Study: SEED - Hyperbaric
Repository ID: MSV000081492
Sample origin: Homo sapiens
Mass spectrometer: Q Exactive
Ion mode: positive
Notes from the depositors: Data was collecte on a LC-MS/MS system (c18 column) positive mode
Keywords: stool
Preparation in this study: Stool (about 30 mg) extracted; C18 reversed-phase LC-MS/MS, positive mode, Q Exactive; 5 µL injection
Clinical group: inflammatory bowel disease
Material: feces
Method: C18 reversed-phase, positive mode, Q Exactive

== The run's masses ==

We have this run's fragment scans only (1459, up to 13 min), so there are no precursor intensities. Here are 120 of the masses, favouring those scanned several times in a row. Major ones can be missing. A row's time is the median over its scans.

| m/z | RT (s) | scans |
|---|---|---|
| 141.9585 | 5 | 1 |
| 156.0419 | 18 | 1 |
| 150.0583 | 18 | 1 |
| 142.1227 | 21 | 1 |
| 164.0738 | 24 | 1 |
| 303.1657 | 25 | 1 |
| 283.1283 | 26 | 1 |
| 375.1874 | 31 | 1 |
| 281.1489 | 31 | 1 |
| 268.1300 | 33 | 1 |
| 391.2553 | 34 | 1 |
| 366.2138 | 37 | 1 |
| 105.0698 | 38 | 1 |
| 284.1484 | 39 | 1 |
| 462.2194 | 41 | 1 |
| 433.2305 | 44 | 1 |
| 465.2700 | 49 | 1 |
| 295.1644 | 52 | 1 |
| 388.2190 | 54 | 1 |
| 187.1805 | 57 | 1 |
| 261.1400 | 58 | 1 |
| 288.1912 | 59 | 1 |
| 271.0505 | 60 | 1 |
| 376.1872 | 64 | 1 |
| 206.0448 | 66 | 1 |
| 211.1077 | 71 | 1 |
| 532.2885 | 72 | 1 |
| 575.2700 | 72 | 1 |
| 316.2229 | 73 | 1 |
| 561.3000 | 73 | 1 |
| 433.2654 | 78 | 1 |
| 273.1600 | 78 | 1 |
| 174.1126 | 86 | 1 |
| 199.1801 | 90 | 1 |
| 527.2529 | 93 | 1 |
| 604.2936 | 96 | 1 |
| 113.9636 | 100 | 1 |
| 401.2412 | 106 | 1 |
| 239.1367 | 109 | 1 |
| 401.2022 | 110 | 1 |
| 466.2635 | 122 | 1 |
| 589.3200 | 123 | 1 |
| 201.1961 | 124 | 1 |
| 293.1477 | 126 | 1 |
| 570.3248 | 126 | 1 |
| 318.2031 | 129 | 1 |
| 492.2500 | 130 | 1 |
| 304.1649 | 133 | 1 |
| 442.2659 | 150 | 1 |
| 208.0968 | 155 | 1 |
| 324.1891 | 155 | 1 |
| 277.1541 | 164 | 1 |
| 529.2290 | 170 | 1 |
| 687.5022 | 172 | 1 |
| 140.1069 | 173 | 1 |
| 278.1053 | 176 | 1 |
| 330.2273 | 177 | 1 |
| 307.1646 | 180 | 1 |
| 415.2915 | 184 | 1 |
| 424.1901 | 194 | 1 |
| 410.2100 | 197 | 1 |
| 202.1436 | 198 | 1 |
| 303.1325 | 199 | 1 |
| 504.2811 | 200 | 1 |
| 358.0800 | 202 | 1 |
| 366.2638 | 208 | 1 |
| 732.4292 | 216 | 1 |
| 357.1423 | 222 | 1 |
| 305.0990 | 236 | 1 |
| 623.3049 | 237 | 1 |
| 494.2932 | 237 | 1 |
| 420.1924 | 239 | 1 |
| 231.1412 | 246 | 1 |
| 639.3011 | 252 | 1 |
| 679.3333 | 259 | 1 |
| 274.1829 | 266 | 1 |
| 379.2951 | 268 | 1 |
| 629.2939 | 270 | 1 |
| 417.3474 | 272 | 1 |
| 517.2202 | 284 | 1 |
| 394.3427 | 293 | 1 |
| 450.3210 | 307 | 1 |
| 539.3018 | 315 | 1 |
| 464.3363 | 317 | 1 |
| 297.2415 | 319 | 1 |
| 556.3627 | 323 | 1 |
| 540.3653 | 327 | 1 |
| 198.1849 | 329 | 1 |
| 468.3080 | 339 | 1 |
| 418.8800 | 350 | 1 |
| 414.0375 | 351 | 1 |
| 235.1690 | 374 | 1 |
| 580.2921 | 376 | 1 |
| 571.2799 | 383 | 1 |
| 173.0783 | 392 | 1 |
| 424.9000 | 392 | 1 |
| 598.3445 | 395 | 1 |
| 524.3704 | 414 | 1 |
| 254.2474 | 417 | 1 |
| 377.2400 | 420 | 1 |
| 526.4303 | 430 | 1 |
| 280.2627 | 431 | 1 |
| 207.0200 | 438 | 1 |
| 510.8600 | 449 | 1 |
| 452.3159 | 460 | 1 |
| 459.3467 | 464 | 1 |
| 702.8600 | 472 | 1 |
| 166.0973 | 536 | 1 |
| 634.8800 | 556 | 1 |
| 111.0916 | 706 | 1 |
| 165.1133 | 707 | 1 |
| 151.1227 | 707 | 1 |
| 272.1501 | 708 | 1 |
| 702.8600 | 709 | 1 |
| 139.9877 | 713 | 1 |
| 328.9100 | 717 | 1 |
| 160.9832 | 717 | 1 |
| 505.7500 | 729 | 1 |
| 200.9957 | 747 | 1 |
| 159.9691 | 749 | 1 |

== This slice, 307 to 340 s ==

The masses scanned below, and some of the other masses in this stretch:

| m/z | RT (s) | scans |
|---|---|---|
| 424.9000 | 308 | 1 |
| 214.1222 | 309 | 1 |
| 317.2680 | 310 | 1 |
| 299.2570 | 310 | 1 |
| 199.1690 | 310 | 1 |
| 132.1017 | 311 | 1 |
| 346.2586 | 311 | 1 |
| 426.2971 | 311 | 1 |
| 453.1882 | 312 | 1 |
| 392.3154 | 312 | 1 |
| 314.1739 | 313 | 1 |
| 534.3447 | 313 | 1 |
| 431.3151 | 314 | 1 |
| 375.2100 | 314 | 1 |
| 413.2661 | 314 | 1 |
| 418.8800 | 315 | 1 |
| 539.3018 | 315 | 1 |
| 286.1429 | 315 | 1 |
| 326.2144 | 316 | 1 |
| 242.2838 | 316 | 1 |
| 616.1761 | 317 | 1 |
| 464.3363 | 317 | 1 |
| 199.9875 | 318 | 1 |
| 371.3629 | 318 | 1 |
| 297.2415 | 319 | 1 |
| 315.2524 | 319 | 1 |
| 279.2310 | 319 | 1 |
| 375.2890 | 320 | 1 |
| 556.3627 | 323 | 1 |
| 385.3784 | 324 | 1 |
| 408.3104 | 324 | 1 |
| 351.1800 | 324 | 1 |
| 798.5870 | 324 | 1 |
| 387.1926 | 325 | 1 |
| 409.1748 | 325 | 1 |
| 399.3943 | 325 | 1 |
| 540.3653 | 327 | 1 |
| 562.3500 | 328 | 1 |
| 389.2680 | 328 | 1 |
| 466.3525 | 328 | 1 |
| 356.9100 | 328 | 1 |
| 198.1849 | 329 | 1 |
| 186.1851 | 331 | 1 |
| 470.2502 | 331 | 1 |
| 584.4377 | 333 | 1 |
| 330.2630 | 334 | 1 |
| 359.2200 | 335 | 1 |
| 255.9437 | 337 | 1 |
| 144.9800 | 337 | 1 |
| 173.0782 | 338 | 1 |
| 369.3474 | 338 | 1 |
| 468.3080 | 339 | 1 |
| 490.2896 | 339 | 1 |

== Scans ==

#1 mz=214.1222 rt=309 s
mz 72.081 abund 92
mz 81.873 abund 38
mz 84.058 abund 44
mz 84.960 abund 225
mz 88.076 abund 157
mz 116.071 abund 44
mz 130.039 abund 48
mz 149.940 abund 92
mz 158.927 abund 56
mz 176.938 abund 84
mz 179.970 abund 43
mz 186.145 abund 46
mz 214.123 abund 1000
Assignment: Fragments with one fitting formula: 72.081 C4H10N+. No formula scored well. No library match.

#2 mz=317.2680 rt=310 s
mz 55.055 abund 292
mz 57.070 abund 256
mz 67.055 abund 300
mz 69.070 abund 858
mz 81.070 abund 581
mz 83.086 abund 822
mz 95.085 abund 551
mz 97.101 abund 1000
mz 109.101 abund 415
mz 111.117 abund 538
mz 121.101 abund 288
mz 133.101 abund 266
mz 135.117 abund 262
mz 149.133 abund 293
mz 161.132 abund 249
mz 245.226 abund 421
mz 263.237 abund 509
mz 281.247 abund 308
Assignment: Mass differences fit 2 H2O to 281.247, 3 H2O to 263.237. Fragment formulas: 97.101 C7H13+, 69.070 C5H9+. [M+H]+ of C18H36O4; probably 9,10-Dihydroxystearic acid, CCCCCCCCC(O)C(O)CCCCCCCC(=O)O or a near isomer. Likely class: Fatty Acyls.

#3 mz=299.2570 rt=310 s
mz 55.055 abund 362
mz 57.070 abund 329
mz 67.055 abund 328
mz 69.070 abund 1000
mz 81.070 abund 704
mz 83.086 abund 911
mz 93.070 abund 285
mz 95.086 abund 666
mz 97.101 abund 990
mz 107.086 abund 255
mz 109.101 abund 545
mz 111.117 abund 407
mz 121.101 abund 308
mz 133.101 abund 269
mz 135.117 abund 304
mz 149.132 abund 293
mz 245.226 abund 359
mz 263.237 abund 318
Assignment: Elutes with scan 2, and the two masses fit one molecule, C18H36O4, as [M+H]+ there and [M+H-H2O]+ here. The ion is then C18H35O3+.

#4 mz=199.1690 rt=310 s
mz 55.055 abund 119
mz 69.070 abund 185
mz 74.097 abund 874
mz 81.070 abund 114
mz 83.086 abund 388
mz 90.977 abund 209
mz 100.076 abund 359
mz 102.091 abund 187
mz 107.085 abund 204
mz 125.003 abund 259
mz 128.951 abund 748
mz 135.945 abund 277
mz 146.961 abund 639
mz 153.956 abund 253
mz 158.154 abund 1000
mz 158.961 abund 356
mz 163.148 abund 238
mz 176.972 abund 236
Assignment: Mass differences fit 2 H2O to 163.148. Ion formula C12H23O2+; adduct and structure open. This scan alone may not settle the call. Some main peaks are unassigned, so the spectrum may be mixed.

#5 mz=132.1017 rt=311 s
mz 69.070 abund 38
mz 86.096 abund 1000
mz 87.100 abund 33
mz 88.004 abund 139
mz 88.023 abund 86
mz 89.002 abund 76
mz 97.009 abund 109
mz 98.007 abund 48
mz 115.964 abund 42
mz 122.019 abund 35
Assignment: Ion C6H14NO2+, likely [M+H]+ of C6H13NO2; structure open.
Structure candidates for C6H13NO2 [M+H]+, most likely first:
0.13 Leucine, CC(C)CC(N)C(=O)O
0.06 Isoleucine, CCC(C)C(N)C(=O)O
0.04 Norleucine, CCCCC(N)C(=O)O
0.77 not listed

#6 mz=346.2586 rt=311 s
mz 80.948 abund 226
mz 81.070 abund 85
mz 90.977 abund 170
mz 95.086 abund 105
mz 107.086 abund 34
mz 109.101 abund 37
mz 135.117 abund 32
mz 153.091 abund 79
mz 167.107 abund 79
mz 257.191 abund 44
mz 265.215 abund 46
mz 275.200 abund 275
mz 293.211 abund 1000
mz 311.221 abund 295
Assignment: Ion C18H36NO5+, likely [M+NH4]+ of C18H32O5; structure open. Likely class: Fatty Acyls.

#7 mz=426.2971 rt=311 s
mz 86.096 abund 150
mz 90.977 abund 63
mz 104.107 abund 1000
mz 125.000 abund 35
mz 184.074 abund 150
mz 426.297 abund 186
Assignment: Assigned ions: 184.074 C5H15NO4P+, 104.107 C5H14NO+, 86.096 C5H12N+. Tentatively the lipid LPC O-12:0 (C20H44NO6P, [M+H]+).

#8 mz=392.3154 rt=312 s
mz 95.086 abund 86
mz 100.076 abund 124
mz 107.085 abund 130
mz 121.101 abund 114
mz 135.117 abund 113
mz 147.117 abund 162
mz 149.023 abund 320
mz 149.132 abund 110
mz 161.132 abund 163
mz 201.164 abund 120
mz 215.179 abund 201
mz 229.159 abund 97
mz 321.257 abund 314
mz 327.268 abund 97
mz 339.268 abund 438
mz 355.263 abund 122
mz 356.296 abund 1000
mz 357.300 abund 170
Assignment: Mass differences fit 2 H2O to 356.296. Fragment formulas: 356.296 C24H38NO+, 339.268 C24H35O+, 321.257 C24H33+, 149.023 C8H5O3+. [M+H]+ of C24H41NO3; a weak lead is CC(CCC(N)=O)C1CCC2C3CCC4CC(O)CCC4(C)C3CC(O)C12C or something close to it. Likely class: Steroids and steroid derivatives.
Structure candidates for C24H41NO3 [M+H]+, most likely first:
0.38 CC(CCC(N)=O)C1CCC2C3CCC4CC(O)CCC4(C)C3CC(O)C12C
0.11 CC(CCC(N)=O)C1CCC2C3C(O)CC4CC(O)CCC4(C)C3CCC12C
0.51 not listed

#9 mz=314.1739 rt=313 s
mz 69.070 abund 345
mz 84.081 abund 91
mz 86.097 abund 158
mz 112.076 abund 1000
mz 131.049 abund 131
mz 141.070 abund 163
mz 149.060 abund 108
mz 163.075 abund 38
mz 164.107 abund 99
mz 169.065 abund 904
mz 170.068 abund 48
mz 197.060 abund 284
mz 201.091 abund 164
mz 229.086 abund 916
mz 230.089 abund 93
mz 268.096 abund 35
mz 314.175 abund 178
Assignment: Ion formula C19H24NO3+; adduct and structure open. Likely class: Phenols.

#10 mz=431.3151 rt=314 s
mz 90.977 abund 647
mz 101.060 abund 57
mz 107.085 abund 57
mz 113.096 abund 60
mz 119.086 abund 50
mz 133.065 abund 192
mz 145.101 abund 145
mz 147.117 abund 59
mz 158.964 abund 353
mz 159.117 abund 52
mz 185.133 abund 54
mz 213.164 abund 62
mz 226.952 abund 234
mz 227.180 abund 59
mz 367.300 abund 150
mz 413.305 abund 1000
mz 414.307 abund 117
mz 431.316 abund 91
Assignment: Mass differences fit H2O to 413.305, CH2O2 + H2O to 367.300. Ion formula C27H43O4+; adduct and structure open. This scan alone may not settle the call.

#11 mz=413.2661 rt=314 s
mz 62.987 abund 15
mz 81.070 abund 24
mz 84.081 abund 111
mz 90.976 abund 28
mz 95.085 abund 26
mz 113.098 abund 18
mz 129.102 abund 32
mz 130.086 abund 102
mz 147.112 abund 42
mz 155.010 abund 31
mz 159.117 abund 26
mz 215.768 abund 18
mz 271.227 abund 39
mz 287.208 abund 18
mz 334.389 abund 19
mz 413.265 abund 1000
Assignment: Fragments with one fitting formula: 159.117 C12H15+, 147.112 C6H15N2O2+, 95.085 C7H11+, 84.081 C5H10N+, 81.070 C6H9+. Commonly read as 84.081 (lysine or pipecolate immonium), though other structures fit. No formula scored well. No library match.

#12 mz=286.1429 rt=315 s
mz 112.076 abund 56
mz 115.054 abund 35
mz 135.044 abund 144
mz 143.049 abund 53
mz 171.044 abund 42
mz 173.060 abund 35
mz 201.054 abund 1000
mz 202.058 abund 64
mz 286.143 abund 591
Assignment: Neutral formula C17H19NO3 ([M+H]+); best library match Piperine, SMILES N1(C(=O)C=CC=Cc2ccc3c(c2)OCO3)CCCCC1. Compound class: Alkaloids and derivatives.

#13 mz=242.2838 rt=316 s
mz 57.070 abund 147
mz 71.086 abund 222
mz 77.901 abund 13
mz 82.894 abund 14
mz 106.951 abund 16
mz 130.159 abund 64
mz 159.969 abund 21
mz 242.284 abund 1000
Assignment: Ion formula C16H36N+; adduct and structure open. Likely class: Organonitrogen compounds.

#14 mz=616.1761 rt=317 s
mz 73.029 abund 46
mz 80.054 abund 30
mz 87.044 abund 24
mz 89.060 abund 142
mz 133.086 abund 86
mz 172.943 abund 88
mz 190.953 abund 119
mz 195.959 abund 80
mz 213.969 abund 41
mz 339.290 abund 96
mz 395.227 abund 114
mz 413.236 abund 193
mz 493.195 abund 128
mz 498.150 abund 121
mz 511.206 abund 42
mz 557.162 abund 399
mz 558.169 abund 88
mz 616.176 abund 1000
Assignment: Fragments with one fitting formula: 133.086 C6H13O3+, 89.060 C4H9O2+, 87.044 C4H7O2+, 73.029 C3H5O2+. Commonly read as 133.086 (polyethylene glycol unit), 89.060 (polyethylene glycol unit), though other structures fit. No formula scored well. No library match.

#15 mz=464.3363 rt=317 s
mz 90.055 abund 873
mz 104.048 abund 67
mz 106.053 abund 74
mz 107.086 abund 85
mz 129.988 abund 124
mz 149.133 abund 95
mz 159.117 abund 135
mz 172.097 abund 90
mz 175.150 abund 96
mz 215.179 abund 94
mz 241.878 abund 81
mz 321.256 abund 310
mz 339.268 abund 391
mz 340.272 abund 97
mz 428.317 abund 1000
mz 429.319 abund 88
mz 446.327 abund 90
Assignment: Mass differences fit 2 H2O to 428.317. [M+H]+ of C27H45NO5; probably Ala-DCA, CC(NC(=O)CCC(C)C1CCC2C3CCC4CC(O)CCC4(C)C3CC(O)C12C)C(=O)O or a near isomer.

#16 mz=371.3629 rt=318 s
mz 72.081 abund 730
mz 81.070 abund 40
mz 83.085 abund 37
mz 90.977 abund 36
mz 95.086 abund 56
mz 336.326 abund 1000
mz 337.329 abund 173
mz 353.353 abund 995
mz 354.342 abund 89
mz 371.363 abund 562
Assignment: Ion C22H47N2O2+, likely [M+H]+ of C22H46N2O2; structure open. Likely class: Fatty Acyls.
Structure candidates for C22H46N2O2 [M+H]+, most likely first:
0.12 CCCCCCC(O)CCCCCCCCCCC(=O)NCCCCN (in silico)
0.04 CCCCCCCCC(O)CCCCCCCCC(=O)NCCCCN (in silico)
0.03 CCCCCCCCCC(O)CCCCCCCC(=O)NCCCCN (in silico)
0.81 not listed

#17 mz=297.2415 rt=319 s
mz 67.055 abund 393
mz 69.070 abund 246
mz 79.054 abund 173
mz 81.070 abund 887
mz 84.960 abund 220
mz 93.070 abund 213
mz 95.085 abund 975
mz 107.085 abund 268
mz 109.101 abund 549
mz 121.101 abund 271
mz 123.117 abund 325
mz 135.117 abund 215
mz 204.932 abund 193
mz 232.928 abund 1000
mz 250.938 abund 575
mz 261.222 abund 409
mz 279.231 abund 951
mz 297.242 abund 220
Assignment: Mass differences fit H2O to 279.231, 2 H2O to 261.222. Fragment formulas: 279.231 C18H31O2+, 95.085 C7H11+, 81.070 C6H9+. Ion formula C18H33O3+; adduct and structure open.

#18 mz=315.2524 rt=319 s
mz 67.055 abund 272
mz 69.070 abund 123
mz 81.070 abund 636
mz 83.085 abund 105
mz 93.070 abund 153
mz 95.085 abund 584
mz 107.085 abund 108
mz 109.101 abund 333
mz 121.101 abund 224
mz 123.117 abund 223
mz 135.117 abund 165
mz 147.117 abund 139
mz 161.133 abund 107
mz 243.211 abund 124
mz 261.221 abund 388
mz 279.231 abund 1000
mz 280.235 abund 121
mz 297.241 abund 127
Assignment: Fragment formulas: 279.231 C18H31O2+, 81.070 C6H9+. Ion C18H35O4+, likely [M+H]+ of C18H34O4; structure open.
Structure candidates for C18H34O4 [M+H]+, most likely first:
0.10 18-hydroxy-(9,10)-epoxy-octadecanoate, O=C(O)CCCCCCCC1OC1CCCCCCCCO
0.90 not listed

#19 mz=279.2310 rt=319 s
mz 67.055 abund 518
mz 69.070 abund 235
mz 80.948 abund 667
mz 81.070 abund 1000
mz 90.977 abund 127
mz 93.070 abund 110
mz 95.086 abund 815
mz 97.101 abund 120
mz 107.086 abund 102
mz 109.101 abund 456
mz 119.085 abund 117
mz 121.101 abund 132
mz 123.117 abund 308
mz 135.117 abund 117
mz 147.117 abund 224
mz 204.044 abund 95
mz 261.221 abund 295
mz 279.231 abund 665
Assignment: Appears at about the same time as scan 18, and together they fit one molecule, C18H34O4, as [M+H]+ there and [M+H-2H2O]+ here. The ion is then C18H31O2+.

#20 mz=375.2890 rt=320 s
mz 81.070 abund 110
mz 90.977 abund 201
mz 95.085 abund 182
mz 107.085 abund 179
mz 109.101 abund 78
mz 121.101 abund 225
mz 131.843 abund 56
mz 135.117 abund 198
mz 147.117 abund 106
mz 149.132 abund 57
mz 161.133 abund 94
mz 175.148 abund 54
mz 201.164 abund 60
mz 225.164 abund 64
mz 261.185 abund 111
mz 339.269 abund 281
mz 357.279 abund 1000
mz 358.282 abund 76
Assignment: Assigned product ions: 357.279 C24H37O2+, 339.269 C24H35O+, 135.117 C10H15+, 121.101 C9H13+. Ion formula C24H39O3+; adduct and structure open. Likely class: Steroids and steroid derivatives.

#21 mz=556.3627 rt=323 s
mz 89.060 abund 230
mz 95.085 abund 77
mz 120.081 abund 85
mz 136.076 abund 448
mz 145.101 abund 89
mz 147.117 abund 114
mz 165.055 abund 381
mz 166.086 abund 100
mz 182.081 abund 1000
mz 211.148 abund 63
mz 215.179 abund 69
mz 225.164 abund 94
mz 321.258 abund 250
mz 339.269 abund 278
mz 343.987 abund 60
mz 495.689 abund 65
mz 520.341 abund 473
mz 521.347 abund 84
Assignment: [M+H]+ of C33H49NO6. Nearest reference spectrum Tyr-DCA, C12(C)CCC(O)CC1CCC1C2CC(O)C2(C)C(C(C)CCC(=O)NC(Cc3ccc(O)cc3)C(=O)O)CCC12; the fit is partial, so an isomer is as likely. Ambiguous: Tyr-CDCA (CC(CCC(=O)NC(Cc1ccc(O)cc1)C(=O)O)C1CCC2C3C(O)CC4CC(O)CCC4(C)C3CCC12C) fits too.

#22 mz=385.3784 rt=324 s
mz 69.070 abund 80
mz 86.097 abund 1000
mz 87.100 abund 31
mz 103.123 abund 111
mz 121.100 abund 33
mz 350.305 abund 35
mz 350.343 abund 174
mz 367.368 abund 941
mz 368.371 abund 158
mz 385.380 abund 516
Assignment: Assigned product ions: 367.368 C23H47N2O+, 350.343 C23H44NO+, 103.123 C5H15N2+, 86.097 C5H12N+. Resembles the [M+H]+ spectrum of 3-hydroxylauroyl cadaverine (CCCCCCCCCC(O)CC(=O)NCCCCCN, m/z 301.2850); the precursor differs by +C6H12. (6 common, 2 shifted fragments) Likely C23H48N2O2, observed as [M+H]+. Most simply C6H12 more (longer chain), position undetermined. The scaffold is a hypothesis.

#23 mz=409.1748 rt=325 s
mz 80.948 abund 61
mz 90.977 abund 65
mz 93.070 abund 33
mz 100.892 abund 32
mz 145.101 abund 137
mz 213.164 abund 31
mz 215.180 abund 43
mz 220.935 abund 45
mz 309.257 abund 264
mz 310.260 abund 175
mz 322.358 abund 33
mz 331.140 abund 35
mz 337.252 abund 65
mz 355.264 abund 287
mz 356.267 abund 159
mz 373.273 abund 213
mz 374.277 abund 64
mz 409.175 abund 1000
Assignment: Ion formula probably C21H26N2NaO5+. Another ion of the same compound would help confirm this.

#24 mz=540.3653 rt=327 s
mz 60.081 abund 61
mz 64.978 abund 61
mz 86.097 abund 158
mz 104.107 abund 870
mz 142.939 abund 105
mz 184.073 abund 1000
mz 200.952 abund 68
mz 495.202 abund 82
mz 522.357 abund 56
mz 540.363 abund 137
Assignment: Ion C26H55NO8P+, likely [M+H]+ of C26H54NO8P; structure open. Likely class: Glycerophospholipids.

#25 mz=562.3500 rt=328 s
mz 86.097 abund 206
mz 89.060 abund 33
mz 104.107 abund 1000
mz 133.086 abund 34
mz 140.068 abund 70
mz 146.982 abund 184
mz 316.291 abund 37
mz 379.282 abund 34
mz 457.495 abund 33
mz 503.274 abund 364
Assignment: Tentatively the lipid LPC 18:0;O (C26H54NO8P, [M+Na]+).

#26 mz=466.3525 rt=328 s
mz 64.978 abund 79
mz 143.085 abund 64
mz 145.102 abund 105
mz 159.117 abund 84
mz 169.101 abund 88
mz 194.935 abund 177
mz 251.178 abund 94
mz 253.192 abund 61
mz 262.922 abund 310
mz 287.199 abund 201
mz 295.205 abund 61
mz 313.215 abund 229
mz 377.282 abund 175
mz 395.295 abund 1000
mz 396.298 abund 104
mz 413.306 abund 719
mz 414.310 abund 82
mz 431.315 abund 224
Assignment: Mass differences fit H2O + NH3 to 431.315. Ion C27H48NO5+, likely [M+NH4]+ of C27H44O5; structure open.
Structure candidates for C27H44O5 [M+NH4]+, most likely first:
0.15 2-Deoxyecdysone, CC(C(O)CCC(C)(C)O)C1CCC2(O)C3=CC(=O)C4CC(O)CCC4(C)C3CCC12C
0.85 not listed

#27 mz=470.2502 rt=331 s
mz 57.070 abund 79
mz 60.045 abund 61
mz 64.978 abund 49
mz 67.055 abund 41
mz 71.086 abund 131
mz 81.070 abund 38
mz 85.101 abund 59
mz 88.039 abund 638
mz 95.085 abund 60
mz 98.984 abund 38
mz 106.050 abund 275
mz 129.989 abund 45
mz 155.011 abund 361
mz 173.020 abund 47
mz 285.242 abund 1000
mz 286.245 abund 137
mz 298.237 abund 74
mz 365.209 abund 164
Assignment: Peaks explained: 285.242 C17H33O3+, 88.039 C3H6NO2+. Tentatively the lipid LPS 14:0 (C20H40NO9P, [M+H]+).

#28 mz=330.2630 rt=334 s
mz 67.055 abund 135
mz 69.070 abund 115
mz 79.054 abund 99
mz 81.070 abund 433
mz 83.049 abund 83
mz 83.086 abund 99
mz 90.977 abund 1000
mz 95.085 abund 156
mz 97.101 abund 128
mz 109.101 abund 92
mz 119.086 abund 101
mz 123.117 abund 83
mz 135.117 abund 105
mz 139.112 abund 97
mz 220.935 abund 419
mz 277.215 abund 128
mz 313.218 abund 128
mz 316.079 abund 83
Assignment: Fragments: 277.215 C18H29O2+, 95.085 C7H11+, 81.070 C6H9+, 67.055 C5H7+. Ion formula probably C18H36NO4+. Some main peaks are unassigned, so the spectrum may be mixed.

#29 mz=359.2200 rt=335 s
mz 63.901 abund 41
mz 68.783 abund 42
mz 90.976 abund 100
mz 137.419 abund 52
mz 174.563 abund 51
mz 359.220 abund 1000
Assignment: Ion formula probably C20H32NaO4+. This scan alone may not settle the call.

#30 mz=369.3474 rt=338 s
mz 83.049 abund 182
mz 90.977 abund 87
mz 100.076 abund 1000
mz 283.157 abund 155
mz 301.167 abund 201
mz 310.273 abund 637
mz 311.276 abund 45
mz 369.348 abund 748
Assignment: Mass differences fit C3H9N to 310.273. Ion formula probably C22H45N2O2+.
Structure candidates for C22H45N2O2 [M]+, most likely first:
0.13 CCCCCCCCCCCCCC(=O)N(CCC[N+](C)(C)C)C(C)=O (in silico)
0.87 not listed

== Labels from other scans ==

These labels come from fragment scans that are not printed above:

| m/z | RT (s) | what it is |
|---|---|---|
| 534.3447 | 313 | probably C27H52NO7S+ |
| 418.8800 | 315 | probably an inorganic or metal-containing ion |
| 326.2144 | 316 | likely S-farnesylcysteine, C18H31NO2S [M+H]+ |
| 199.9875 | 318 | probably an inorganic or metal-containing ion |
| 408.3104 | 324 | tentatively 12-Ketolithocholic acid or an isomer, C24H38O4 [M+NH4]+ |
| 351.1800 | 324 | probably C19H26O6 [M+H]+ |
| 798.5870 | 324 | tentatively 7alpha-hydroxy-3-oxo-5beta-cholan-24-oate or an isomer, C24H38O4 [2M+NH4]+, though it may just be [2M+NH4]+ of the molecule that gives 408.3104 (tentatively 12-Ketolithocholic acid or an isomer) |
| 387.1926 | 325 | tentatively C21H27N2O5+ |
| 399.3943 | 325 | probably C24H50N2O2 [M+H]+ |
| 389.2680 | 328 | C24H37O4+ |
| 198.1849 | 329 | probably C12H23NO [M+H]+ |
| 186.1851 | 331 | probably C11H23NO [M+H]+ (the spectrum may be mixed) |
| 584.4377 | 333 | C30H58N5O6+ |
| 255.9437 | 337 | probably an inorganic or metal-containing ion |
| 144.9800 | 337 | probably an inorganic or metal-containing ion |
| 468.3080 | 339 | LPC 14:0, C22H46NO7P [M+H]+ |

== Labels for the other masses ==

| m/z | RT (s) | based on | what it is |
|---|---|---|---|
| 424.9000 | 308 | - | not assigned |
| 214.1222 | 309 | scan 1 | not assigned |
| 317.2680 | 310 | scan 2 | likely 9,10-Dihydroxystearic acid or an isomer, C18H36O4 [M+H]+ |
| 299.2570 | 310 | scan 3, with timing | probably [M+H-H2O]+ of the molecule that gives 317.2680 (likely 9,10-Dihydroxystearic acid or an isomer) |
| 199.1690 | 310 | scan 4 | probably C12H23O2+ (the spectrum may be mixed) |
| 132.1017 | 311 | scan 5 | probably C6H13NO2 [M+H]+ |
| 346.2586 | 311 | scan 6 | probably C18H32O5 [M+NH4]+ |
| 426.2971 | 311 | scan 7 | tentatively LPC O-12:0, C20H44NO6P [M+H]+, often an added standard |
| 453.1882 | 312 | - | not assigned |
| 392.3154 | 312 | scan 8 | tentatively CC(CCC(N)=O)C1CCC2C3CCC4CC(O)CCC4(C)C3CC(O)C12C or an isomer, C24H41NO3 [M+H]+ |
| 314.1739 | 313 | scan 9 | C19H24NO3+ |
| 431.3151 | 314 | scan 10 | probably C27H43O4+ |
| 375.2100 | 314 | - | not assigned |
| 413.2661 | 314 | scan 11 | not assigned |
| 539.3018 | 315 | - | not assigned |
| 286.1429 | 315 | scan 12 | putatively Piperine, C17H19NO3 [M+H]+ |
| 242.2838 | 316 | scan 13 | C16H36N+ |
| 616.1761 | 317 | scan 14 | not assigned |
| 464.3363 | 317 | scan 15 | likely Ala-DCA or an isomer, C27H45NO5 [M+H]+ |
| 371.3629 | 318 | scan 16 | probably C22H46N2O2 [M+H]+ |
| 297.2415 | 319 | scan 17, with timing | probably [M+H-H2O]+ of the molecule that gives 315.2524 (C18H34O4) |
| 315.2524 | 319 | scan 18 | probably C18H34O4 [M+H]+ |
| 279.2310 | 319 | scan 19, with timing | probably [M+H-2H2O]+ of the molecule that gives 315.2524 (C18H34O4) |
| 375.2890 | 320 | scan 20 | C24H39O3+ |
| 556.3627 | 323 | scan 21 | tentatively Tyr-DCA or an isomer, C33H49NO6 [M+H]+ |
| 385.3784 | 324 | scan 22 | probably C23H48N2O2 [M+H]+ |
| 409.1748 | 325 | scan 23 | tentatively C21H26N2NaO5+ |
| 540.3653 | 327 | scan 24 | probably C26H54NO8P [M+H]+ |
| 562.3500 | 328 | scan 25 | tentatively LPC 18:0;O, C26H54NO8P [M+Na]+ |
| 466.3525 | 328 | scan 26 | probably C27H44O5 [M+NH4]+ |
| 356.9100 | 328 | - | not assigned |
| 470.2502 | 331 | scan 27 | tentatively LPS 14:0, C20H40NO9P [M+H]+ |
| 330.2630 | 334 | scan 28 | tentatively C18H36NO4+ (the spectrum may be mixed) |
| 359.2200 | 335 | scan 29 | tentatively C20H32NaO4+ |
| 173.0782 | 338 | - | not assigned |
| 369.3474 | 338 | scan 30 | tentatively C22H45N2O2+ |
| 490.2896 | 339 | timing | probably [M+Na]+ of the molecule that gives 468.3080 (LPC 14:0) |

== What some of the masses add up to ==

- At 310 s, 2 masses probably come from one molecule, likely 9,10-Dihydroxystearic acid or an isomer (C18H36O4): 317.2680 [M+H]+ and 299.2570 [M+H-H2O]+.
- At 319 s, 3 masses probably come from one molecule, C18H34O4: 315.2524 [M+H]+, 297.2415 [M+H-H2O]+ and 279.2310 [M+H-2H2O]+.
- At 339 s, 2 masses probably come from one molecule, LPC 14:0 (C22H46NO7P): 468.3080 [M+H]+ and 490.2896 [M+Na]+.